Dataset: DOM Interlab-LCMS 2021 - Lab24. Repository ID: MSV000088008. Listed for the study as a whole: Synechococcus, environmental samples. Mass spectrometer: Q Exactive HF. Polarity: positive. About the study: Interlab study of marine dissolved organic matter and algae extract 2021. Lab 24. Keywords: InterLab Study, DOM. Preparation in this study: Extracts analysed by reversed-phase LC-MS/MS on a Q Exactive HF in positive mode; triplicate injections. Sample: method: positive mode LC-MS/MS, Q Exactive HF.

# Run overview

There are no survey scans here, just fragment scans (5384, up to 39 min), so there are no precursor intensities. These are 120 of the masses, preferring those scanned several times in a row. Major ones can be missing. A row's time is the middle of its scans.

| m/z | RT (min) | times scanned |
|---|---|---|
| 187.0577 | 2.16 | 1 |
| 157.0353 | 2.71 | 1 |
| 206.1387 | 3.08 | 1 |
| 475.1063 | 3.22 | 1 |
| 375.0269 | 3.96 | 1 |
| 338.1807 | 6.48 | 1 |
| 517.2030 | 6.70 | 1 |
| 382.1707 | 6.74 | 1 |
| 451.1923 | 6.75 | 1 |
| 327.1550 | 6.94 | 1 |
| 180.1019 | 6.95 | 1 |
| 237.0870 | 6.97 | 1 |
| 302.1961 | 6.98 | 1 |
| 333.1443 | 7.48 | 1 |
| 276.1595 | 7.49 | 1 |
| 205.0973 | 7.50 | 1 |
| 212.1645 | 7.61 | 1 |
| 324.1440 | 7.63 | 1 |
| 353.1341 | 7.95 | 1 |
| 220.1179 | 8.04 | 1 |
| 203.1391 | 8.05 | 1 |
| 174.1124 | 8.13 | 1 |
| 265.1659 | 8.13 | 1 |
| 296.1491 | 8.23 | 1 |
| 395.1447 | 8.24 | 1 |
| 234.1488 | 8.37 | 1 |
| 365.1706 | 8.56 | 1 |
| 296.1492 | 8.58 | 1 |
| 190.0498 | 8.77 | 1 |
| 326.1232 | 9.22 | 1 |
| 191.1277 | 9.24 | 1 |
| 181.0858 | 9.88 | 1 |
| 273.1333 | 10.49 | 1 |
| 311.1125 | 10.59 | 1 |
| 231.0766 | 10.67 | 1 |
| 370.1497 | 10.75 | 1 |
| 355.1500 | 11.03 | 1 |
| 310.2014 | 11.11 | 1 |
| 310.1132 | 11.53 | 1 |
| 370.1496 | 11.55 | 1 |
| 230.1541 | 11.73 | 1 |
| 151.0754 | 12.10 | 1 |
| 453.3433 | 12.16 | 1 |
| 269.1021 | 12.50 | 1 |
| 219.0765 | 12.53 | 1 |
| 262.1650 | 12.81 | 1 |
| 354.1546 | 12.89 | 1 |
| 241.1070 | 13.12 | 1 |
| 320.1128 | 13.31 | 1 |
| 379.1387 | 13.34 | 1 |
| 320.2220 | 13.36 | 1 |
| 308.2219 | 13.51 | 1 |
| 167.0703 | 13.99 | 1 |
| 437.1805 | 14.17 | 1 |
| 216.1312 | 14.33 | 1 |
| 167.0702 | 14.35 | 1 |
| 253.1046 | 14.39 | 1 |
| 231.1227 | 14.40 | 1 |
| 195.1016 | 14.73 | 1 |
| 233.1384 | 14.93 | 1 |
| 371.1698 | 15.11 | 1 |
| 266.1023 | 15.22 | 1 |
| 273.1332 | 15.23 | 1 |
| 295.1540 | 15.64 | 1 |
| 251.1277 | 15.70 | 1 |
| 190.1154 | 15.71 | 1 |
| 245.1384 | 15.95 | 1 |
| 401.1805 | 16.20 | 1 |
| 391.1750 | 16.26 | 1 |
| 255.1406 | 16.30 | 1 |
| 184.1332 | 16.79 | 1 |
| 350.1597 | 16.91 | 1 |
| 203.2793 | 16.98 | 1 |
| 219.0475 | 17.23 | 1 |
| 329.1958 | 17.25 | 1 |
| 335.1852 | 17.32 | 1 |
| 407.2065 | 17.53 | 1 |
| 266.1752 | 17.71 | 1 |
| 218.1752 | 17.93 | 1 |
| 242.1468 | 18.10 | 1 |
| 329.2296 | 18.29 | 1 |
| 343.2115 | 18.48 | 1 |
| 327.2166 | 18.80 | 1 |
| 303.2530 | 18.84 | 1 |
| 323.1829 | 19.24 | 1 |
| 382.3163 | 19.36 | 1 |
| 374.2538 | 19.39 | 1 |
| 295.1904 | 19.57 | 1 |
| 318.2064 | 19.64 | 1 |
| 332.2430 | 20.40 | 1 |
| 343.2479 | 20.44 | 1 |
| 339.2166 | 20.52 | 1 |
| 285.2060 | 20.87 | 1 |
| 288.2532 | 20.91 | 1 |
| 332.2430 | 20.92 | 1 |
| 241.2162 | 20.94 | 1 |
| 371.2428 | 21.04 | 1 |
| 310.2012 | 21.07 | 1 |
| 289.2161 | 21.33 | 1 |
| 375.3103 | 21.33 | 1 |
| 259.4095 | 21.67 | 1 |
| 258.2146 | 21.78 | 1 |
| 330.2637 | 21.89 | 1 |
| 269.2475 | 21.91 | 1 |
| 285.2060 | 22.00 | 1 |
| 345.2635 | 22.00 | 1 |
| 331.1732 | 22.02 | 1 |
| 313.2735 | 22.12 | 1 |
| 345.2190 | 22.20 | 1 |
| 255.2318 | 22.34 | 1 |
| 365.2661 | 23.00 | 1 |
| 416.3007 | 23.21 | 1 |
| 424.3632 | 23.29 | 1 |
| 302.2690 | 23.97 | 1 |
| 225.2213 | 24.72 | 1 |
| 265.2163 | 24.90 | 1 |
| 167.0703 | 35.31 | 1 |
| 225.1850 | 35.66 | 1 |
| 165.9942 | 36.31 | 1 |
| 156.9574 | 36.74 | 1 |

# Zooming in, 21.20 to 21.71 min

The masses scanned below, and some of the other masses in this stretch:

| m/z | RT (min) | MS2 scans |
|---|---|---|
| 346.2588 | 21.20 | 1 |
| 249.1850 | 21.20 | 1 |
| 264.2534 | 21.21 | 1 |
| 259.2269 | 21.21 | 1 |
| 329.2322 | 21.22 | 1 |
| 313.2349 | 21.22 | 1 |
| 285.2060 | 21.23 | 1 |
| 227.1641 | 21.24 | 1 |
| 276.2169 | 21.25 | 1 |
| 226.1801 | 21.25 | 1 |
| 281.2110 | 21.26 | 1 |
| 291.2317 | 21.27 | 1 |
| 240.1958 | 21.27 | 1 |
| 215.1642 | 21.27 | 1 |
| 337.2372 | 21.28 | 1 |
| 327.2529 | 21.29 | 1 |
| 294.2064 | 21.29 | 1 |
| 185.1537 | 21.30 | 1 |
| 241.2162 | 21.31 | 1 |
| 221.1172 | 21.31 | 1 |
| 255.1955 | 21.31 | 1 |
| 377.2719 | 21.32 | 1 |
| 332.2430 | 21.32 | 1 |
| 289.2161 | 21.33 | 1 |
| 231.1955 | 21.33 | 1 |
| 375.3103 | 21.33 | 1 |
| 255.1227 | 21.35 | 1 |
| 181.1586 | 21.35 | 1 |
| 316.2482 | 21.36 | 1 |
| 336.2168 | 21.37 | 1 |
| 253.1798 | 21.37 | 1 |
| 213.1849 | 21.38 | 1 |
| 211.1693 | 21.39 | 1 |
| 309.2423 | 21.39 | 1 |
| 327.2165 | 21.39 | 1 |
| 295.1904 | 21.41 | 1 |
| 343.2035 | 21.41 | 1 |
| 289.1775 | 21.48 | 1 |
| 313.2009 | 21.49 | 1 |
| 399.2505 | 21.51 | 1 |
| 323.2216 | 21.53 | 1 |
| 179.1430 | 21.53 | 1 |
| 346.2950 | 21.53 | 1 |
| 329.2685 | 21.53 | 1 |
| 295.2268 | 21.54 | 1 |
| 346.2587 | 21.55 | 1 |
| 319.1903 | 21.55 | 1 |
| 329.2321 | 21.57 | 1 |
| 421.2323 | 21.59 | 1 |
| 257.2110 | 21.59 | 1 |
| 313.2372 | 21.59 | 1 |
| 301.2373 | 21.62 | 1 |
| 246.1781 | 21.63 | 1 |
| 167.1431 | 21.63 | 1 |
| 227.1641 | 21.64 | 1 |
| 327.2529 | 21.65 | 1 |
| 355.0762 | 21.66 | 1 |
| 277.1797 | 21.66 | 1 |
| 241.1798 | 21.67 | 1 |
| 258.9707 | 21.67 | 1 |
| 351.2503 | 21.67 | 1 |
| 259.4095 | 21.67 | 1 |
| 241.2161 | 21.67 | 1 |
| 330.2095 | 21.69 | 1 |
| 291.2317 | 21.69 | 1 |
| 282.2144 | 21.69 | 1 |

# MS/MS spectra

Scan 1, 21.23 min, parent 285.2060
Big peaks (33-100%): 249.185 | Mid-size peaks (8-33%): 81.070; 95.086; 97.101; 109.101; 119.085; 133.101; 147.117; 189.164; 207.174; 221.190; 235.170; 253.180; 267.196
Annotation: Composition C16H29O4+; not identified further. A better scan would help confirm this. Estimated probability 0.98.
Peak assignments: 81.070: C6H9+ | 95.086: C7H11+ | 97.101: C7H13+ | 109.101: C8H13+ | 119.085: C9H11+ | 133.101: C10H13+ | 147.117: C11H15+ | 189.164: C14H21+ | 207.174: C14H23O+ | 221.190: C15H25O+ | 235.170: C15H23O2+ | 249.185: C16H25O2+ | 253.180: C15H25O3+ | 267.196: C16H27O3+

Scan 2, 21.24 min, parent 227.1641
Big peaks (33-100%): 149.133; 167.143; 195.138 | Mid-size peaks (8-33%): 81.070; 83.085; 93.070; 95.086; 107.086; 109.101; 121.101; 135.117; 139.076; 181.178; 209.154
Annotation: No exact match. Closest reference: Methyl jasmonate, CCC=CCC1C(=O)CCC1CC(=O)OC ([M+H]+ 225.1485), shifted by +2.0157 (+H2). That gives C13H22O3 ([M+H]+). Most simply two more hydrogens (a reduced form), position undetermined. Treat the relationship as a lead only.
Peak assignments: 81.070: C6H9+ | 83.085: C6H11+ | 93.070: C7H9+ | 95.086: C7H11+ | 107.086: C8H11+ | 109.101: C8H13+ | 121.101: C9H13+ | 135.117: C10H15+ | 139.076: C8H11O2+ | 149.133: C11H17+ | 167.143: C11H19O+ | 195.138: C12H19O2+ | 209.154: C13H21O2+

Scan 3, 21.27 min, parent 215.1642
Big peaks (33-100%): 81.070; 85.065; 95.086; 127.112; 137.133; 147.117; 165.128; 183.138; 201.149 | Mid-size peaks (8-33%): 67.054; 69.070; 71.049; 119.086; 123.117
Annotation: Ion C12H23O3+, likely [M+H]+ of C12H22O3; structure open. Estimated probability 0.94.
Peak assignments: 67.054: C5H7+ | 69.070: C5H9+ | 71.049: C4H7O+ | 81.070: C6H9+ | 85.065: C5H9O+ | 95.086: C7H11+ | 119.086: C9H11+ | 123.117: C9H15+ | 127.112: C8H15O+ | 137.133: C10H17+ | 147.117: C11H15+ | 165.128: C11H17O+ | 183.138: C11H19O2+ | 201.149: C11H21O3+

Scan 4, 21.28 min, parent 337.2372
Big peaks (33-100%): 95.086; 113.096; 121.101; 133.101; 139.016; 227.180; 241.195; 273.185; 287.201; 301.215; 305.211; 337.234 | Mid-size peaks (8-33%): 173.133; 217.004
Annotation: Composition C20H33O4+; not identified further. Estimated probability 1.00.
Peak assignments: 95.086: C7H11+ | 113.096: C7H13O+ | 121.101: C9H13+ | 133.101: C10H13+ | 173.133: C13H17+ | 227.180: C17H23+ | 241.195: C18H25+ | 273.185: C18H25O2+ | 287.201: C19H27O2+ | 305.211: C19H29O3+ | 337.234: C20H33O4+ (precursor)

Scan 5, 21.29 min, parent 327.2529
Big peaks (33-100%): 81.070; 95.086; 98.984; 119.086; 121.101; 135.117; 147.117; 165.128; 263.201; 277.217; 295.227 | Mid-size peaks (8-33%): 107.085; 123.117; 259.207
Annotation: Ion C19H35O4+, likely [M+H]+ of C19H34O4; structure open. Estimated probability 0.76. Class: Fatty Acyls.
Peak assignments: 81.070: C6H9+ | 95.086: C7H11+ | 107.085: C8H11+ | 119.086: C9H11+ | 121.101: C9H13+ | 123.117: C9H15+ | 135.117: C10H15+ | 147.117: C11H15+ | 165.128: C11H17O+ | 263.201: C17H27O2+ | 277.217: C18H29O2+ | 295.227: C18H31O3+
Possible structures for C19H34O4 [M+H]+ (probability): dimethyl heptadec-8-enedioate, COC(=O)CCCCCCC=CCCCCCCCC(=O)OC: 20% | other: 80%

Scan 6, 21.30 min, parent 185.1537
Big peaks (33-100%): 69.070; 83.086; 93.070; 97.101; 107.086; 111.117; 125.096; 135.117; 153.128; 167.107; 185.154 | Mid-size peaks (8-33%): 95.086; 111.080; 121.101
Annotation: Ion C11H21O2+, likely [M+H]+ of C11H20O2; structure open. Estimated probability 0.90.
Peak assignments: 69.070: C5H9+ | 83.086: C6H11+ | 93.070: C7H9+ | 95.086: C7H11+ | 97.101: C7H13+ | 107.086: C8H11+ | 111.080: C7H11O+ | 111.117: C8H15+ | 121.101: C9H13+ | 125.096: C8H13O+ | 135.117: C10H15+ | 153.128: C10H17O+ | 185.154: C11H21O2+ (precursor)

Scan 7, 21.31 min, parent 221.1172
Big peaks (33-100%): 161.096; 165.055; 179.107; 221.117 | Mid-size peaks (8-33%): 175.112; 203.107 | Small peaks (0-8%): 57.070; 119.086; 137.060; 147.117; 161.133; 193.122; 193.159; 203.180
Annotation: Composition C13H17O3+; not identified further. Estimated probability 1.00.
Peak assignments: 57.070: C4H9+ | 119.086: C9H11+ | 137.060: C8H9O2+ | 147.117: C11H15+ | 161.096: C11H13O+ | 165.055: C9H9O3+ | 175.112: C12H15O+ | 179.107: C11H15O2+ | 193.122: C12H17O2+ | 203.107: C13H15O2+ | 221.117: C13H17O3+ (precursor)

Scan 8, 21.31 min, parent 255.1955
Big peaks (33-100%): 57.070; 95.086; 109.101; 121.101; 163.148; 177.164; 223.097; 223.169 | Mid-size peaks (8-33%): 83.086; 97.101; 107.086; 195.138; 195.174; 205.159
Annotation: Composition C15H27O3+; not identified further. Estimated probability 1.00.
Peak assignments: 57.070: C4H9+ | 83.086: C6H11+ | 95.086: C7H11+ | 97.101: C7H13+ | 107.086: C8H11+ | 109.101: C8H13+ | 121.101: C9H13+ | 163.148: C12H19+ | 177.164: C13H21+ | 195.138: C12H19O2+ | 195.174: C13H23O+ | 205.159: C14H21O+ | 223.169: C14H23O2+

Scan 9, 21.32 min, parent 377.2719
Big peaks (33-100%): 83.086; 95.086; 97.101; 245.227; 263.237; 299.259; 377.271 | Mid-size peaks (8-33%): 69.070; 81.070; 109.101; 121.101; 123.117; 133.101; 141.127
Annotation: Tentative formulas, best first: C20H41O4S+ 0.89. The first would be C20H40O4S as [M+H]+. Assuming C20H41O4S+: fragments: 299.259 C18H35O3+, 263.237 C18H31O+, 245.227 C18H29+, 141.127 C9H17O+, 133.101 C10H13+, 123.117 C9H15+, 121.101 C9H13+, 109.101 C8H13+, 97.101 C7H13+, 95.086 C7H11+, 83.086 C6H11+, 81.070 C6H9+, 69.070 C5H9+.

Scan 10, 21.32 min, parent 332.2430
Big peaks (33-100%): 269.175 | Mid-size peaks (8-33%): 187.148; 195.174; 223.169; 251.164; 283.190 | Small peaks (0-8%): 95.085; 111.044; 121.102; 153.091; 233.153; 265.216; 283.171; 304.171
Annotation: Ion C17H34NO5+, likely [M+NH4]+ of C17H30O5; structure open. Estimated probability 0.94.
Peak assignments: 95.085: C7H11+ | 111.044: C6H7O2+ | 121.102: C9H13+ | 153.091: C9H13O2+ | 187.148: C14H19+ | 195.174: C13H23O+ | 223.169: C14H23O2+ | 233.153: C15H21O2+ | 251.164: C15H23O3+ | 269.175: C15H25O4+ | 283.190: C16H27O4+

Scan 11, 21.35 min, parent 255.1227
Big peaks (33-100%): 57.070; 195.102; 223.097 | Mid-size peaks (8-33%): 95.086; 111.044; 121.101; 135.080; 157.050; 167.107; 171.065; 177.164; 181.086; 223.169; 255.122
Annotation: Ion C13H19O5+, likely [M+H]+ of C13H18O5; structure open. Estimated probability 0.93.
Peak assignments: 57.070: C4H9+ | 95.086: C7H11+ | 111.044: C6H7O2+ | 121.101: C9H13+ | 135.080: C9H11O+ | 157.050: C7H9O4+ | 167.107: C10H15O2+ | 171.065: C8H11O4+ | 181.086: C10H13O3+ | 195.102: C11H15O3+ | 223.097: C12H15O4+ | 255.122: C13H19O5+ (precursor)

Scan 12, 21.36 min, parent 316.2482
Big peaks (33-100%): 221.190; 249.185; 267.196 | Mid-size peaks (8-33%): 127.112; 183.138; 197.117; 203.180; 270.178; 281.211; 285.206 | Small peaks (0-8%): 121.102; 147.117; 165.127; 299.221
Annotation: Composition C17H34NO4+; not identified further. Estimated probability 1.00.
Peak assignments: 121.102: C9H13+ | 127.112: C8H15O+ | 147.117: C11H15+ | 165.127: C11H17O+ | 183.138: C11H19O2+ | 203.180: C15H23+ | 221.190: C15H25O+ | 249.185: C16H25O2+ | 267.196: C16H27O3+ | 281.211: C17H29O3+ | 285.206: C16H29O4+ | 299.221: C17H31O4+

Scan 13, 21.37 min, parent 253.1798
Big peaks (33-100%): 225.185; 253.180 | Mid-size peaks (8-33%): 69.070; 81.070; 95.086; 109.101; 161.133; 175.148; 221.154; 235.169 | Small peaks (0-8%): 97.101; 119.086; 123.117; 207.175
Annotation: Composition C15H25O3+; not identified further. Estimated probability 1.00.
Peak assignments: 69.070: C5H9+ | 81.070: C6H9+ | 95.086: C7H11+ | 97.101: C7H13+ | 109.101: C8H13+ | 119.086: C9H11+ | 123.117: C9H15+ | 161.133: C12H17+ | 175.148: C13H19+ | 207.175: C14H23O+ | 221.154: C14H21O2+ | 225.185: C14H25O2+ | 235.169: C15H23O2+ | 253.180: C15H25O3+ (precursor)

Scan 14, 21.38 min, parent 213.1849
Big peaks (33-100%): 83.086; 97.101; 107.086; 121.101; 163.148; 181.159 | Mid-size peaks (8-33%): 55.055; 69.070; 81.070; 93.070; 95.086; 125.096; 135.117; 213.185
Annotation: Level 3: related to the [M+H-H2O]+ ion of 12-Hydroxy lauric acid, O=C(O)CCCCCCCCCCCO, with +CH2 (+14.0157 Da). That gives C13H25O2+. Likely change: one more CH2 (methylated form or homolog).
Peak assignments: 55.055: C4H7+ | 69.070: C5H9+ | 81.070: C6H9+ | 83.086: C6H11+ | 93.070: C7H9+ | 95.086: C7H11+ | 97.101: C7H13+ | 107.086: C8H11+ | 125.096: C8H13O+ | 135.117: C10H15+ | 163.148: C12H19+ | 181.159: C12H21O+ | 213.185: C13H25O2+ (precursor)

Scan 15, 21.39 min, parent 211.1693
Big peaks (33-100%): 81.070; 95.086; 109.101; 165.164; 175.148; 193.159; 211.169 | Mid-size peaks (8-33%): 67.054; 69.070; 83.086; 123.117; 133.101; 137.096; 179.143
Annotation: Composition C13H23O2+; not identified further. Estimated probability 1.00.
Peak assignments: 67.054: C5H7+ | 69.070: C5H9+ | 81.070: C6H9+ | 83.086: C6H11+ | 95.086: C7H11+ | 109.101: C8H13+ | 123.117: C9H15+ | 133.101: C10H13+ | 137.096: C9H13O+ | 165.164: C12H21+ | 175.148: C13H19+ | 179.143: C12H19O+ | 193.159: C13H21O+ | 211.169: C13H23O2+ (precursor)

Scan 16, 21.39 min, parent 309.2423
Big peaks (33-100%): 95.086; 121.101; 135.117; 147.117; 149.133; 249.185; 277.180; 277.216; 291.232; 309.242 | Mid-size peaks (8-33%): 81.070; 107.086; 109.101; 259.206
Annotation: Composition C19H33O3+; not identified further. Estimated probability 0.99.
Peak assignments: 81.070: C6H9+ | 95.086: C7H11+ | 107.086: C8H11+ | 109.101: C8H13+ | 121.101: C9H13+ | 135.117: C10H15+ | 147.117: C11H15+ | 149.133: C11H17+ | 249.185: C16H25O2+ | 259.206: C18H27O+ | 277.216: C18H29O2+ | 291.232: C19H31O2+ | 309.242: C19H33O3+ (precursor)

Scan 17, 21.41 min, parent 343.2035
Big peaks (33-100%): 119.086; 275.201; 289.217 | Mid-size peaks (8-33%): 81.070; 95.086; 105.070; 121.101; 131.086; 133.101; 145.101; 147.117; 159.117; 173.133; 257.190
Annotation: Fragments with one fitting formula: 173.133 C13H17+, 159.117 C12H15+, 147.117 C11H15+, 145.101 C11H13+, 133.101 C10H13+, 131.086 C10H11+, 121.101 C9H13+, 119.086 C9H11+, 105.070 C8H9+, 95.086 C7H11+, 81.070 C6H9+.

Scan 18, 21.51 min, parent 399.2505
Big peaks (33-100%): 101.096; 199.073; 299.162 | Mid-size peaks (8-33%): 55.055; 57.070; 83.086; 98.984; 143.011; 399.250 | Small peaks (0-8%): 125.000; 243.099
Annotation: Best structure, with high confidence: Tri(butoxyethyl)phosphate, CCCCOCCOP(=O)(OCCOCCCC)OCCOCCCC (C18H39O7P, [M+H]+). Estimated probability 0.97.
Peak assignments: 55.055: C4H7+ | 57.070: C4H9+ (*CCCC) | 83.086: C6H11+ | 98.984: H4O4P+ | 101.096: C6H13O+ (*CCOCCCC) | 143.011: C2H8O5P+ | 199.073: C6H16O5P+ | 299.162: C12H28O6P+ (*OP(=O)(OCCOCCCC)OCCOCCCC) | 399.250: C18H40O7P+ (precursor)
Possible structures for C18H39O7P [M+H]+ (probability): Tri(butoxyethyl)phosphate, CCCCOCCOP(=O)(OCCOCCCC)OCCOCCCC: 97% | other: 3%

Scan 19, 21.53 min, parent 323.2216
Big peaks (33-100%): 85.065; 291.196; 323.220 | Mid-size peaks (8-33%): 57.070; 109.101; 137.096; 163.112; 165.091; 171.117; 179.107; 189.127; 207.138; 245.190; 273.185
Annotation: Tentatively the lipid FA 18:4;O2 methyl ester (C19H30O4, [M+H]+). Estimated probability 0.57.
Peak assignments: 57.070: C4H9+ | 85.065: C5H9O+ | 109.101: C8H13+ | 137.096: C9H13O+ | 163.112: C11H15O+ | 165.091: C10H13O2+ | 171.117: C13H15+ | 179.107: C11H15O2+ | 189.127: C13H17O+ | 207.138: C13H19O2+ | 245.190: C17H25O+ | 273.185: C18H25O2+ | 291.196: C18H27O3+ | 323.220: C19H31O4+ (precursor)

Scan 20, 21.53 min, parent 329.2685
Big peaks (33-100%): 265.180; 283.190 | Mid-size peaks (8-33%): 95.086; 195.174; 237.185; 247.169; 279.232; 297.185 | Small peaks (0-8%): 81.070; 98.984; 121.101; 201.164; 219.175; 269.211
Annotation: Composition C19H37O4+; not identified further. A better scan would help confirm this. Some main peaks are unassigned, so the spectrum may be mixed.

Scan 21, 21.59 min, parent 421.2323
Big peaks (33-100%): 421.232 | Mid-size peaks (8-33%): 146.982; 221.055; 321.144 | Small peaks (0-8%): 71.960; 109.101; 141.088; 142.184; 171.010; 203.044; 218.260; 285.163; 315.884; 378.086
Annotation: Appears at about the same time as scan 18, and the two masses fit one molecule, C18H39O7P, as [M+H]+ there and [M+Na]+ here. The ion is then C18H39NaO7P+.
Peak assignments: 109.101: C8H13+ | 141.088: C6H14NaO2+ | 146.982: C2H5NaO4P+ | 203.044: C6H13NaO4P+ | 221.055: C6H15NaO5P+ | 321.144: C12H27NaO6P+ | 421.232: C18H39NaO7P+ (precursor)
Possible structures for C18H39O7P [M+Na]+ (probability): Tri(butoxyethyl)phosphate, CCCCOCCOP(=O)(OCCOCCCC)OCCOCCCC: 17% | other: 83%

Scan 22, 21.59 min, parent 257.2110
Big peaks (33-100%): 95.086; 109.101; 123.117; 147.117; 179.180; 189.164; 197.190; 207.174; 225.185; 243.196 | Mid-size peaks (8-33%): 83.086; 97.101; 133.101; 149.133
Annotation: Ion C15H29O3+, likely [M+H]+ of C15H28O3; structure open. Estimated probability 0.98.
Peak assignments: 83.086: C6H11+ | 95.086: C7H11+ | 97.101: C7H13+ | 109.101: C8H13+ | 123.117: C9H15+ | 133.101: C10H13+ | 179.180: C13H23+ | 189.164: C14H21+ | 197.190: C13H25O+ | 207.174: C14H23O+ | 225.185: C14H25O2+ | 243.196: C14H27O3+

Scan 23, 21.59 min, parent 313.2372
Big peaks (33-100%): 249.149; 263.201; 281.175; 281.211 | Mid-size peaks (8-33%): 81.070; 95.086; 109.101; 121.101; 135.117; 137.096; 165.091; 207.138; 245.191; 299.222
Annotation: Composition C18H33O4+; not identified further. Estimated probability 1.00.
Peak assignments: 81.070: C6H9+ | 95.086: C7H11+ | 109.101: C8H13+ | 121.101: C9H13+ | 135.117: C10H15+ | 137.096: C9H13O+ | 165.091: C10H13O2+ | 245.191: C17H25O+ | 263.201: C17H27O2+ | 281.211: C17H29O3+ | 299.222: C17H31O4+

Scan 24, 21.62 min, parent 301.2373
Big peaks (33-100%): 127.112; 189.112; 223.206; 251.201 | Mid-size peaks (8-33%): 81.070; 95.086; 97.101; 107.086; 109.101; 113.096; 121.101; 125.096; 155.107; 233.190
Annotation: Ion C17H33O4+, likely [M+H]+ of C17H32O4; structure open. Estimated probability 0.96.
Peak assignments: 81.070: C6H9+ | 95.086: C7H11+ | 97.101: C7H13+ | 107.086: C8H11+ | 109.101: C8H13+ | 113.096: C7H13O+ | 121.101: C9H13+ | 125.096: C8H13O+ | 127.112: C8H15O+ | 155.107: C9H15O2+ | 189.112: C9H17O4+ | 223.206: C15H27O+ | 233.190: C16H25O+ | 251.201: C16H27O2+

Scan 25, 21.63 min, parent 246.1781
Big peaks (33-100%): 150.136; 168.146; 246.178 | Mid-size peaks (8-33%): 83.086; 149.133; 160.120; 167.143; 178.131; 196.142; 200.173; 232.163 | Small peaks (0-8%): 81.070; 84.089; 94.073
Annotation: Composition C13H25O4+; not identified further. What was isolated is the M+1 isotope of that ion.

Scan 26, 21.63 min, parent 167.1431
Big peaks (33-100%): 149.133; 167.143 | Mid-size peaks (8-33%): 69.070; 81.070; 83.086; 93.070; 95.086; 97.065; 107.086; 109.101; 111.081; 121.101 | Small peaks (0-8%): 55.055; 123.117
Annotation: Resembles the [M+H-2H2O]+ spectrum of 12-Hydroxy lauric acid (O=C(O)CCCCCCCCCCCO, m/z 181.1587); the precursor differs by -CH2. Ion formula C11H19O+.
Peak assignments: 55.055: C4H7+ | 69.070: C5H9+ | 81.070: C6H9+ | 83.086: C6H11+ | 93.070: C7H9+ | 95.086: C7H11+ | 97.065: C6H9O+ | 107.086: C8H11+ | 109.101: C8H13+ | 111.081: C7H11O+ | 121.101: C9H13+ | 123.117: C9H15+ | 149.133: C11H17+ | 167.143: C11H19O+ (precursor)

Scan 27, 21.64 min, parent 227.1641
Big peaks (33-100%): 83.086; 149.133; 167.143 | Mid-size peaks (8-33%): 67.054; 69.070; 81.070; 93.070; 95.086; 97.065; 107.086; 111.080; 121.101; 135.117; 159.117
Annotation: Level 3: related to the [M+H-H2O]+ ion of Dodecanedioic acid, O=C(O)CCCCCCCCCCC(=O)O, with +CH2 (+14.0157 Da). Ion formula C13H23O3+. Likely change: one more CH2 (methylated form or homolog). The formula is firmer than the structure.
Peak assignments: 67.054: C5H7+ | 69.070: C5H9+ | 81.070: C6H9+ | 83.086: C6H11+ | 93.070: C7H9+ | 95.086: C7H11+ | 97.065: C6H9O+ | 107.086: C8H11+ | 111.080: C7H11O+ | 121.101: C9H13+ | 135.117: C10H15+ | 149.133: C11H17+ | 159.117: C12H15+ | 167.143: C11H19O+

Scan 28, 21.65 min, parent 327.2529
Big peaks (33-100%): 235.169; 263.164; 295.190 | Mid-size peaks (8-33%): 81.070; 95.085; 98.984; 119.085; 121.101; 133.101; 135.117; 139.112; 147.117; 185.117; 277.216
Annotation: Ion C19H35O4+, likely [M+H]+ of C19H34O4; structure open. Estimated probability 0.83.
Peak assignments: 81.070: C6H9+ | 95.085: C7H11+ | 119.085: C9H11+ | 121.101: C9H13+ | 133.101: C10H13+ | 135.117: C10H15+ | 139.112: C9H15O+ | 147.117: C11H15+ | 185.117: C10H17O3+ | 277.216: C18H29O2+

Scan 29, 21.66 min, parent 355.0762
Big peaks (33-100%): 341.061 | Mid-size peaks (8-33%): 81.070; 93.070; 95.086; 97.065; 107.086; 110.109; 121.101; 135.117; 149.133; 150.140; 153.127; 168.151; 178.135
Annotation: Fragments with one fitting formula: 153.127 C10H17O+, 149.133 C11H17+, 135.117 C10H15+, 121.101 C9H13+, 107.086 C8H11+, 97.065 C6H9O+, 95.086 C7H11+, 93.070 C7H9+, 81.070 C6H9+. Tentative formulas, best first: C17H20ClO4S+ 0.12.

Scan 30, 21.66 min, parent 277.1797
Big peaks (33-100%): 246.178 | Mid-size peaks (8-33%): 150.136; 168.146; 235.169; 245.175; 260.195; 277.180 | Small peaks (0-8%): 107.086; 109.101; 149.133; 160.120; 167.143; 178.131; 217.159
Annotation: Composition C17H25O3+; not identified further. A better scan would help confirm this. Some main peaks are unassigned, so the spectrum may be mixed.

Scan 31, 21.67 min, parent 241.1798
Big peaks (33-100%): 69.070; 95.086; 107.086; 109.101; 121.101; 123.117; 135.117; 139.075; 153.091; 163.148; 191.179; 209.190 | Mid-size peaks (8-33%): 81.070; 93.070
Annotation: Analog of FA 14:1; mass difference +13.9793, +O -H2. Formula C14H24O3, [M+H]+. The formula is firmer than the structure.
Peak assignments: 69.070: C5H9+ | 81.070: C6H9+ | 93.070: C7H9+ | 95.086: C7H11+ | 107.086: C8H11+ | 109.101: C8H13+ | 121.101: C9H13+ | 123.117: C9H15+ | 135.117: C10H15+ | 139.075: C8H11O2+ | 153.091: C9H13O2+

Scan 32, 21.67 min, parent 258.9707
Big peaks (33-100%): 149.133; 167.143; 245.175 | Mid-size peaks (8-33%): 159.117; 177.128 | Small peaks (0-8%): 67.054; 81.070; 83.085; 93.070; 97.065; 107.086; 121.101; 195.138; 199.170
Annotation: No confident match or formula.

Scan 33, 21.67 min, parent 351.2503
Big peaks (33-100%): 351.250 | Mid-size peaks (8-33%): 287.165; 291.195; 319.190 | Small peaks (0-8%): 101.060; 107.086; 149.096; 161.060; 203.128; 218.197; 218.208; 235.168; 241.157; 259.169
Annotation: Composition C19H36NaO4+; not identified further. This ion alone may not settle the call.

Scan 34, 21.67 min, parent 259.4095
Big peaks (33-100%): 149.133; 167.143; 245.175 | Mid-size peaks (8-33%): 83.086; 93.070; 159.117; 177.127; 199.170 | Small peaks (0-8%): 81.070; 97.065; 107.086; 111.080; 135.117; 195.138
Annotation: Unknown.

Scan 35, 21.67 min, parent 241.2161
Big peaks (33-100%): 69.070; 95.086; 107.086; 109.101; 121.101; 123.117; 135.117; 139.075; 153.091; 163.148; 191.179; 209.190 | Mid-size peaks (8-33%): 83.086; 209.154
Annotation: Ion C15H29O2+, likely [M+H]+ of C15H28O2; structure open. Estimated probability 0.89.
Peak assignments: 69.070: C5H9+ | 83.086: C6H11+ | 95.086: C7H11+ | 107.086: C8H11+ | 109.101: C8H13+ | 121.101: C9H13+ | 123.117: C9H15+ | 163.148: C12H19+ | 191.179: C14H23+ | 209.190: C14H25O+

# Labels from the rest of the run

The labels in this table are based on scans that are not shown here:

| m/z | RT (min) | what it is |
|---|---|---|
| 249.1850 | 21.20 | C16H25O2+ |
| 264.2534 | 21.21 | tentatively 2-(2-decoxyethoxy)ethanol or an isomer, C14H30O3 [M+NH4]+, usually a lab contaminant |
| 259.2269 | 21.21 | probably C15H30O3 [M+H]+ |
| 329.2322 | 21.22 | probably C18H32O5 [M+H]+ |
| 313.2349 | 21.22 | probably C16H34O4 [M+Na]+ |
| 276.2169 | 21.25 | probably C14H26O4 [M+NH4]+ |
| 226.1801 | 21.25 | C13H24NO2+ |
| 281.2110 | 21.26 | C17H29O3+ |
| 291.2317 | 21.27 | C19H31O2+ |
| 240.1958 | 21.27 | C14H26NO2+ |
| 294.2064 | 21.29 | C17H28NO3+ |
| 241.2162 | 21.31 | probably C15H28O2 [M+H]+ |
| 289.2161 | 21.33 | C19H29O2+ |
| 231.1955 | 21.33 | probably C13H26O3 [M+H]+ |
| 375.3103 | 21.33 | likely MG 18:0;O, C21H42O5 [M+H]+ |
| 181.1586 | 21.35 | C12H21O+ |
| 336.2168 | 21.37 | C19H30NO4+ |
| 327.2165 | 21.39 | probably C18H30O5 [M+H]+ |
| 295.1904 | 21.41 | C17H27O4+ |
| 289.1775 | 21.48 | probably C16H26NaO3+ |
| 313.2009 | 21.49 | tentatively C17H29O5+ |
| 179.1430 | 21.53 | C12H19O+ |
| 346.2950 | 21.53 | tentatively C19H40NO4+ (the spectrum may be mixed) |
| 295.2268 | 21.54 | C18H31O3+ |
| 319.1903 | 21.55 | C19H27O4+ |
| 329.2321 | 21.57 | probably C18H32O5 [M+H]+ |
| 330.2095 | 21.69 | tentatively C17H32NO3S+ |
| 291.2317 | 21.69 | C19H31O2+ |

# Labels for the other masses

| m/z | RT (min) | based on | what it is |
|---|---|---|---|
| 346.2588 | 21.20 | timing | probably [M+NH4]+ of the molecule that gives 329.2322 (C18H32O5) |
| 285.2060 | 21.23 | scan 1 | probably C16H29O4+ |
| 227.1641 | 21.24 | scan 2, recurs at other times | probably C13H22O3 [M+H]+ (perhaps background, or a peak's tail) |
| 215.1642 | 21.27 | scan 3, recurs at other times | probably C12H22O3 [M+H]+ (perhaps background, or a peak's tail) |
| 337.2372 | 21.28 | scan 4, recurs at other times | C20H33O4+ (perhaps background, or a peak's tail) |
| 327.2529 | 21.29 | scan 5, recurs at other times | probably C19H34O4 [M+H]+ (perhaps background, or a peak's tail) |
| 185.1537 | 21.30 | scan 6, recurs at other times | probably C11H20O2 [M+H]+ (perhaps background, or a peak's tail) |
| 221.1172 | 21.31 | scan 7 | C13H17O3+ |
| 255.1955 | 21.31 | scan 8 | C15H27O3+ |
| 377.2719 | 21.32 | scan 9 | not assigned |
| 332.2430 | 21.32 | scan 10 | probably C17H30O5 [M+NH4]+ |
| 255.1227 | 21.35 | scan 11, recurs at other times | probably C13H18O5 [M+H]+ (perhaps background, or a peak's tail) |
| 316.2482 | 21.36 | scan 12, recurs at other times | C17H34NO4+ (perhaps background, or a peak's tail) |
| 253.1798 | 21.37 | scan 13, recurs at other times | C15H25O3+ (perhaps background, or a peak's tail) |
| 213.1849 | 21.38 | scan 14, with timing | probably [M+H-H2O]+ of the molecule that gives 231.1955 (C13H26O3) |
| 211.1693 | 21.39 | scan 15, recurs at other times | C13H23O2+ (perhaps background, or a peak's tail) |
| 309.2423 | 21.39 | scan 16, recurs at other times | C19H33O3+ (perhaps background, or a peak's tail) |
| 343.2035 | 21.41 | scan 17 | not assigned |
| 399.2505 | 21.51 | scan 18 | Tri(butoxyethyl)phosphate, C18H39O7P [M+H]+, usually a lab contaminant |
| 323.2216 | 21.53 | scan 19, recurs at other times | tentatively FA 18:4;O2 methyl ester, C19H30O4 [M+H]+ (perhaps background, or a peak's tail) |
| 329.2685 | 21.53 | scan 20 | probably C19H37O4+ (the spectrum may be mixed) |
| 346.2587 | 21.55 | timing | probably [M+NH4]+ of the molecule that gives 329.2321 (C18H32O5) |
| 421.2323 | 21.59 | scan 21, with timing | probably [M+Na]+ of the molecule that gives 399.2505 (Tri(butoxyethyl)phosphate), usually a lab contaminant |
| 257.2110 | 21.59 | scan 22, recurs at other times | probably C15H28O3 [M+H]+ (perhaps background, or a peak's tail) |
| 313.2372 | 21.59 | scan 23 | C18H33O4+ |
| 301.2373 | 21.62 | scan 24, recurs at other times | probably C17H32O4 [M+H]+ (perhaps background, or a peak's tail) |
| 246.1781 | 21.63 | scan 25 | perhaps an isotope peak of C13H25O4+ |
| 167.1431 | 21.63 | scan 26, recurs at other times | C11H19O+ (perhaps background, or a peak's tail) |
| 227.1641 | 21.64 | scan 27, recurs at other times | C13H23O3+ (perhaps background, or a peak's tail) |
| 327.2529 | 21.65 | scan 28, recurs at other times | probably C19H34O4 [M+H]+ (perhaps background, or a peak's tail) |
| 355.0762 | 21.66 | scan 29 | not assigned |
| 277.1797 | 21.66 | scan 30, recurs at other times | probably C17H25O3+ (the spectrum may be mixed) (perhaps background, or a peak's tail) |
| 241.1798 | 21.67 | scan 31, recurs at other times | probably C14H24O3 [M+H]+ (perhaps background, or a peak's tail) |
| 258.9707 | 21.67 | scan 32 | not assigned |
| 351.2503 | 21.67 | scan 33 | probably C19H36NaO4+ |
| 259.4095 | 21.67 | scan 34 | not assigned |
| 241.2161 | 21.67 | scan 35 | probably C15H28O2 [M+H]+ |
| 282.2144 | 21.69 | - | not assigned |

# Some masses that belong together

- At 21.22 min, 2 masses probably come from one molecule, C18H32O5: 329.2322 [M+H]+ and 346.2588 [M+NH4]+.
- At 21.33 min, 2 masses probably come from one molecule, C13H26O3: 231.1955 [M+H]+ and 213.1849 [M+H-H2O]+.
- At 21.51 min, 2 masses probably come from one molecule, Tri(butoxyethyl)phosphate (C18H39O7P), usually a lab contaminant: 399.2505 [M+H]+ and 421.2323 [M+Na]+.
- At 21.57 min, 2 masses probably come from one molecule, C18H32O5: 329.2321 [M+H]+ and 346.2587 [M+NH4]+.